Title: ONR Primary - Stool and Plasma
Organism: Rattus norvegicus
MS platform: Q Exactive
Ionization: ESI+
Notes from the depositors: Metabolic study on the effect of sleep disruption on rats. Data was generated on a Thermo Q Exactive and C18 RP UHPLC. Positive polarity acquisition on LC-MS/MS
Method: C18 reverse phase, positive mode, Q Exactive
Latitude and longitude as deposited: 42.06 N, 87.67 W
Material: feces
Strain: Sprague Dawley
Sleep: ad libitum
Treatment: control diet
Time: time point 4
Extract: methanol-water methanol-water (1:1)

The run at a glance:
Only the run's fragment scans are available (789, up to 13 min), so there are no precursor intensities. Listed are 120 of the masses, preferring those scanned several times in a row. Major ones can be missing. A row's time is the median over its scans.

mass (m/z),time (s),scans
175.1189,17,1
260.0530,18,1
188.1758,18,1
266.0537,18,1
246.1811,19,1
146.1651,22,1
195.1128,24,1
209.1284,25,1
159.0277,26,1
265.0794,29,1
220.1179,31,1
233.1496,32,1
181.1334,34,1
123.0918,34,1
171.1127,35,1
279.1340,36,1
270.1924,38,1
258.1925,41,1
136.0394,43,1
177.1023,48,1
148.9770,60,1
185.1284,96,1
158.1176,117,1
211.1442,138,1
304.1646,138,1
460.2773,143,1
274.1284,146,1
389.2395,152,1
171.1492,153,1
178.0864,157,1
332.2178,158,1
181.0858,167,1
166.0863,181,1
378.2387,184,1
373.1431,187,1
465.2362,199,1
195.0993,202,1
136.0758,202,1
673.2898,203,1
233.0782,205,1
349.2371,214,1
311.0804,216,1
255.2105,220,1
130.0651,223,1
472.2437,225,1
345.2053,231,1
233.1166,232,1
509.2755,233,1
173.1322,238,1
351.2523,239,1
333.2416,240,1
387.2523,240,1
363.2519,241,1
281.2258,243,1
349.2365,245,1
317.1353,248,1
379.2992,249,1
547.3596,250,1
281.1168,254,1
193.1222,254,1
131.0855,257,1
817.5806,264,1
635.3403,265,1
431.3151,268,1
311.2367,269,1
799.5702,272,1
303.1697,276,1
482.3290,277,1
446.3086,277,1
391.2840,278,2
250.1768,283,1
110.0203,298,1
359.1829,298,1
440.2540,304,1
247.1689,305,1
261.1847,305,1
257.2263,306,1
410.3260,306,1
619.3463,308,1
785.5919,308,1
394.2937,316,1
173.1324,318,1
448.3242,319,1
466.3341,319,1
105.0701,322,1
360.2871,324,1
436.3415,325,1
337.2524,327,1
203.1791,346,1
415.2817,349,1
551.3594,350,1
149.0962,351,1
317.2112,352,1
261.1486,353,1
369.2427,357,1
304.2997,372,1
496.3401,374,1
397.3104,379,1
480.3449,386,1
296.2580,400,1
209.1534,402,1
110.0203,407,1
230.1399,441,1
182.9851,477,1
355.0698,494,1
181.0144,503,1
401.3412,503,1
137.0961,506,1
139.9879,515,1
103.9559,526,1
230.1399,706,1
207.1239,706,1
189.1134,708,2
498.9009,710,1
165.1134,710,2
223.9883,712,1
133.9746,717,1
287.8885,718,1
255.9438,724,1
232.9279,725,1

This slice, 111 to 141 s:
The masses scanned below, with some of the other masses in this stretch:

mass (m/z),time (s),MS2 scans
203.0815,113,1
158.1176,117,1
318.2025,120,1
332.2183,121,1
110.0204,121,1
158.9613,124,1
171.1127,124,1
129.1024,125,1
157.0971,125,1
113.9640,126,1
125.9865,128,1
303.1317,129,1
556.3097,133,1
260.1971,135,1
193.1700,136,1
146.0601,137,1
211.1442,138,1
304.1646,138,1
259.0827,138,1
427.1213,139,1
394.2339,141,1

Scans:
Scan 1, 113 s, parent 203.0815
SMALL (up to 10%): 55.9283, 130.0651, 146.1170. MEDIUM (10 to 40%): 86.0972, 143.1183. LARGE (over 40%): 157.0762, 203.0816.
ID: C11H11N2O2+; most likely C11H10N2O2 as [M+H]+. No structure assigned.
Peaks: 130.0651 = C9H8N+ loss of C2H3NO2 | 157.0762 = C10H9N2+ loss of CH2O2 | 203.0816 = precursor

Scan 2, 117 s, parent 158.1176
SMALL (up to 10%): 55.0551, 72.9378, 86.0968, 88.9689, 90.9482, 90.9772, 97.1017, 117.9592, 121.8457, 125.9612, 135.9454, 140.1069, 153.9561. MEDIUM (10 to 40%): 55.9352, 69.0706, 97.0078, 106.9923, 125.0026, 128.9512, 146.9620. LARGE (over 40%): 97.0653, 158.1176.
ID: C8H16NO2+; most likely C8H15NO2 as [M+H]+. No structure assigned.

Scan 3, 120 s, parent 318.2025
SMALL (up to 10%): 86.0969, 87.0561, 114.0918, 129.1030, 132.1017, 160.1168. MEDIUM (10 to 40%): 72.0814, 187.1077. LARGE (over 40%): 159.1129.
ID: C14H28N3O5+; most likely C14H27N3O5 as [M+H]+. No structure assigned. Class: Carboxylic acids and derivatives.
Ranked candidates for C14H27N3O5 [M+H]+: Ser-Val-Leu, CC(C)CC(NC(=O)C(NC(=O)C(N)CO)C(C)C)C(=O)O (0.15) | Ser-Val-Ile, CCC(C)C(NC(=O)C(NC(=O)C(N)CO)C(C)C)C(=O)O (0.12) | other (0.73)
Peaks: 72.0814 = C4H10N+ | 86.0969 = C5H12N+ | 87.0561 = C3H7N2O+ | 114.0918 = C6H12NO+ | 129.1030 = C6H13N2O+ | 132.1017 = C6H14NO2+ | 159.1129 = C7H15N2O2+ | 187.1077 = C8H15N2O3+

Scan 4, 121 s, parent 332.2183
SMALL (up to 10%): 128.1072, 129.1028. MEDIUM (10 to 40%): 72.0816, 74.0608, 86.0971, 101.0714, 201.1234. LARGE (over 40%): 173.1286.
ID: C15H30N3O5+; most likely C15H29N3O5 as [M+H]+. No structure assigned. Class: Carboxylic acids and derivatives.
Ranked candidates for C15H29N3O5 [M+H]+: Thr-Val-Leu, CC(C)CC(NC(=O)C(NC(=O)C(N)C(C)O)C(C)C)C(=O)O (0.21) | Thr-Val-Ile, CCC(C)C(NC(=O)C(NC(=O)C(N)C(C)O)C(C)C)C(=O)O (0.09) | other (0.70)
Peaks: 72.0816 = C4H10N+ | 74.0608 = C3H8NO+ | 86.0971 = C5H12N+ | 101.0714 = C4H9N2O+ | 128.1072 = C7H14NO+ | 129.1028 = C6H13N2O+ | 173.1286 = C8H17N2O2+ | 201.1234 = C9H17N2O3+

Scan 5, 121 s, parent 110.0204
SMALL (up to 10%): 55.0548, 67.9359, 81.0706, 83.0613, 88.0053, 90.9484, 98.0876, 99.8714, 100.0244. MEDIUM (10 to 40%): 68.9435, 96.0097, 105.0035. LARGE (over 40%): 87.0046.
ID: Reads as inorganic or metal-containing ion. A better scan would help confirm this.

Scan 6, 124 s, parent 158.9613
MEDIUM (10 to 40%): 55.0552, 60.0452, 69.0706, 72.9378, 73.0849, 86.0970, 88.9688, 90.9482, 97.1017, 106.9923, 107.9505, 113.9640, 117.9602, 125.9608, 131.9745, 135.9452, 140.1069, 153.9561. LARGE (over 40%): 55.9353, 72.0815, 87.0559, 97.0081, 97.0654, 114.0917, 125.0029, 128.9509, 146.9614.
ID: Reads as salt cluster ion.

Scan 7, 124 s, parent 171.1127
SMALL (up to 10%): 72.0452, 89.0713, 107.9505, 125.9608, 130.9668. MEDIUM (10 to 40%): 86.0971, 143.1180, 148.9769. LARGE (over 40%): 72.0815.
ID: C8H15N2O2+; most likely C8H14N2O2 as [M+H]+. No structure assigned.
Ranked candidates for C8H14N2O2 [M+H]+: 2-methyl-5-propan-2-yl-2,5-dihydropyrazine-3,6-diol, CC1N=C(O)C(C(C)C)N=C1O (0.10) | 3-(2-methylpropyl)piperazine-2,5-dione, CC(C)CC1NC(=O)CNC1=O (0.04) | other (0.86)
Peaks: 72.0452 = C3H6NO+ loss of C5H9NO | 72.0815 = C4H10N+ loss of C4H5NO2 | 86.0971 = C5H12N+ loss of C3H3NO2 | 89.0713 = C3H9N2O+ loss of C5H6O | 143.1180 = C7H15N2O+ loss of CO

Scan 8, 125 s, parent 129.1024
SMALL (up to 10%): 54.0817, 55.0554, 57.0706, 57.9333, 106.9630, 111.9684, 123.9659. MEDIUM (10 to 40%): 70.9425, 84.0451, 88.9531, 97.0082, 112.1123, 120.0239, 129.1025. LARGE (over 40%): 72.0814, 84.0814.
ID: Ion formula C6H13N2O+; adduct and structure open.
Peaks: 55.0554 = C4H7+ loss of C2H6N2O | 57.0706 = C4H9+ loss of C2H4N2O | 72.0814 = C4H10N+ loss of C2H3NO | 84.0451 = C4H6NO+ loss of C2H7N | 84.0814 = C5H10N+ loss of CH3NO | 129.1025 = precursor

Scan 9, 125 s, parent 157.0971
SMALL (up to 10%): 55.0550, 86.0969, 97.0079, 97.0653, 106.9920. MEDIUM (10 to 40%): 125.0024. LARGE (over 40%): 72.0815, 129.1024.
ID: Ion formula C7H13N2O2+; adduct and structure open.
Peaks: 72.0815 = C4H10N+ loss of C3H3NO2 | 97.0653 = C6H9O+ loss of CH4N2O | 129.1024 = C6H13N2O+ loss of CO

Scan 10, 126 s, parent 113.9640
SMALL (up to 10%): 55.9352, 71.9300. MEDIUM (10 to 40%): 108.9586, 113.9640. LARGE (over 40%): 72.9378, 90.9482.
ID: Reads as inorganic or metal-containing ion.

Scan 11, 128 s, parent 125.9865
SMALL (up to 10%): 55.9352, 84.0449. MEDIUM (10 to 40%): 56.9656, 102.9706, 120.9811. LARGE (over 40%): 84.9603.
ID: Probably not a sample metabolite as such: calcium adduct ion, CaC3H4NO2+.

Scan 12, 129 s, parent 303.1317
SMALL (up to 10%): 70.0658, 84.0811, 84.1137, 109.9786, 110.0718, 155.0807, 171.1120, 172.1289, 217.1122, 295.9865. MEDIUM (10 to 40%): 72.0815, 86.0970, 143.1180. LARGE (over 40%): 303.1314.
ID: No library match. No confident formula. Small ions: 143.1180 C7H15N2O+, 110.0718 C5H8N3+, 86.0970 C5H12N+, 84.0811 C5H10N+, 72.0815 C4H10N+, 70.0658 C4H8N+. Often a marker: 110.0718 (histidine immonium), 86.0970 (leucine or isoleucine immonium), 84.0811 (lysine or pipecolate immonium); isomers are possible.

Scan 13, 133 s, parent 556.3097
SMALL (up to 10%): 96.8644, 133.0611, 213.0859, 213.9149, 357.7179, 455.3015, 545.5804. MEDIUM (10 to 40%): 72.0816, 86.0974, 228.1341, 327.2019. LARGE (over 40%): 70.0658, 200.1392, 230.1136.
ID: C24H42N7O8+; most likely C24H41N7O8 as [M+H]+. No structure assigned.
Ranked candidates for C24H41N7O8 [M+H]+: CCC(C)C(NC(=O)C(N)CC(N)=O)C(=O)NC(C(=O)N1CCCC1C(=O)NC(CC(N)=O)C(=O)O)C(C)C (in silico) (0.12) | CC(C)CC(NC(=O)C(N)CC(N)=O)C(=O)NC(C(=O)N1CCCC1C(=O)NC(CC(N)=O)C(=O)O)C(C)C (in silico) (0.03) | other (0.85)
Peaks: 70.0658 = C4H8N+ | 72.0816 = C4H10N+ | 86.0974 = C5H12N+ | 133.0611 = C4H9N2O3+ | 200.1392 = C9H18N3O2+ | 228.1341 = C10H18N3O3+ | 230.1136 = C9H16N3O4+ | 327.2019 = C14H31O8+

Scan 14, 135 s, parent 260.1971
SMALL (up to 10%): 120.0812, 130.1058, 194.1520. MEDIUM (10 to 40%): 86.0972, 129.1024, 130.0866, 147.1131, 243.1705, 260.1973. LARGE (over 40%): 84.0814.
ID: [M+H]+, C12H25N3O3, CC(C)CC(NC(=O)C(N)CCCCN)C(=O)O, H-Lys-Leu-OH [level 2] The spectrum does not separate it from Lysyl-Isoleucine (CCC(C)C(NC(=O)C(N)CCCCN)C(=O)O). Compound class: Carboxylic acids and derivatives.
Peaks: 84.0814 = C5H10N+ | 86.0972 = C5H12N+ | 129.1024 = C6H13N2O+ | 130.0866 = C6H12NO2+ | 147.1131 = C6H15N2O2+ | 243.1705 = C12H23N2O3+ loss of NH3 | 260.1973 = precursor

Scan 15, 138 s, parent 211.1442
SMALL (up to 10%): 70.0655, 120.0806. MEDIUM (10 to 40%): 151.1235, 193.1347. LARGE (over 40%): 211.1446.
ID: C11H19N2O2+; most likely C11H18N2O2 as [M+H]+. No structure assigned.
Peaks: 70.0655 = C4H8N+ | 120.0806 = C8H10N+ loss of C3H9NO2 | 151.1235 = C9H15N2+ loss of C2H4O2 | 193.1347 = C11H17N2O+ loss of H2O | 211.1446 = precursor

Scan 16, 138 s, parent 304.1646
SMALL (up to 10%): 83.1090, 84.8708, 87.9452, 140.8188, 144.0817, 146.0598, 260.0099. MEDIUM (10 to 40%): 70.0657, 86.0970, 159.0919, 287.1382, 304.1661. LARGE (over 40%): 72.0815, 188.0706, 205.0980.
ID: Formula C16H21N3O3, ion [M+H]+. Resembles Val-trp (OC(=O)C(Cc1c[nH]c2ccccc12)NC(=O)C(N)C(C)C) but not peak for peak; possibly an isomer. Compound class: Organic acids and derivatives > Carboxylic acids and derivatives.
Peaks: 70.0657 = C4H8N+ | 72.0815 = C4H10N+ | 86.0970 = C5H12N+ | 144.0817 = C10H10N+ | 146.0598 = C9H8NO+ | 159.0919 = C10H11N2+ | 188.0706 = C11H10NO2+ | 205.0980 = C11H13N2O2+ loss of C5H9NO | 304.1661 = precursor

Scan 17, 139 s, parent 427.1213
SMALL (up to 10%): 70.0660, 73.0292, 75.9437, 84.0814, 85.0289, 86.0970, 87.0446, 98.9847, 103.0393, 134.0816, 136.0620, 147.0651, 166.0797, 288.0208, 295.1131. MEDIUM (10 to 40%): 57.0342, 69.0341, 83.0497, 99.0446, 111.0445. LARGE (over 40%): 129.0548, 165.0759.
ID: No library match. No confident formula. Small ions: 136.0620 C5H6N5+, 134.0816 C5H12NO3+, 129.0548 C6H9O3+, 111.0445 C6H7O2+, 103.0393 C4H7O3+, 99.0446 C5H7O2+, 87.0446 C4H7O2+, 84.0814 C5H10N+, 83.0497 C5H7O+, 69.0341 C4H5O+, 57.0342 C3H5O+.

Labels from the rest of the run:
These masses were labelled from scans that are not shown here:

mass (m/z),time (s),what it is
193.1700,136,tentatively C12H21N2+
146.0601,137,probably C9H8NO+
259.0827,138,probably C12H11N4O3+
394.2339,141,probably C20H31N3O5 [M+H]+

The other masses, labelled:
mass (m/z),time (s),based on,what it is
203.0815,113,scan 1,probably C11H10N2O2 [M+H]+
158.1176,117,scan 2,probably C8H15NO2 [M+H]+
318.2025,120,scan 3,probably C14H27N3O5 [M+H]+
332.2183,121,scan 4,probably C15H29N3O5 [M+H]+
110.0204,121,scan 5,probably an inorganic or metal-containing ion
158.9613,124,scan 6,probably a salt cluster ion
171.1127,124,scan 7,probably C8H14N2O2 [M+H]+
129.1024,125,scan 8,C6H13N2O+
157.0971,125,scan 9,C7H13N2O2+
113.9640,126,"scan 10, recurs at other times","probably an inorganic or metal-containing ion (perhaps background, or a peak's tail)"
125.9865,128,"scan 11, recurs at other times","probably a calcium adduct ion (perhaps background, or a peak's tail)"
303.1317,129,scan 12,not assigned
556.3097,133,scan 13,probably C24H41N7O8 [M+H]+
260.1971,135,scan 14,"putatively H-Lys-Leu-OH or an isomer, C12H25N3O3 [M+H]+"
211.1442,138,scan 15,probably C11H18N2O2 [M+H]+
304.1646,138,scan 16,"tentatively Val-trp or an isomer, C16H21N3O3 [M+H]+"
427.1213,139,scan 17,not assigned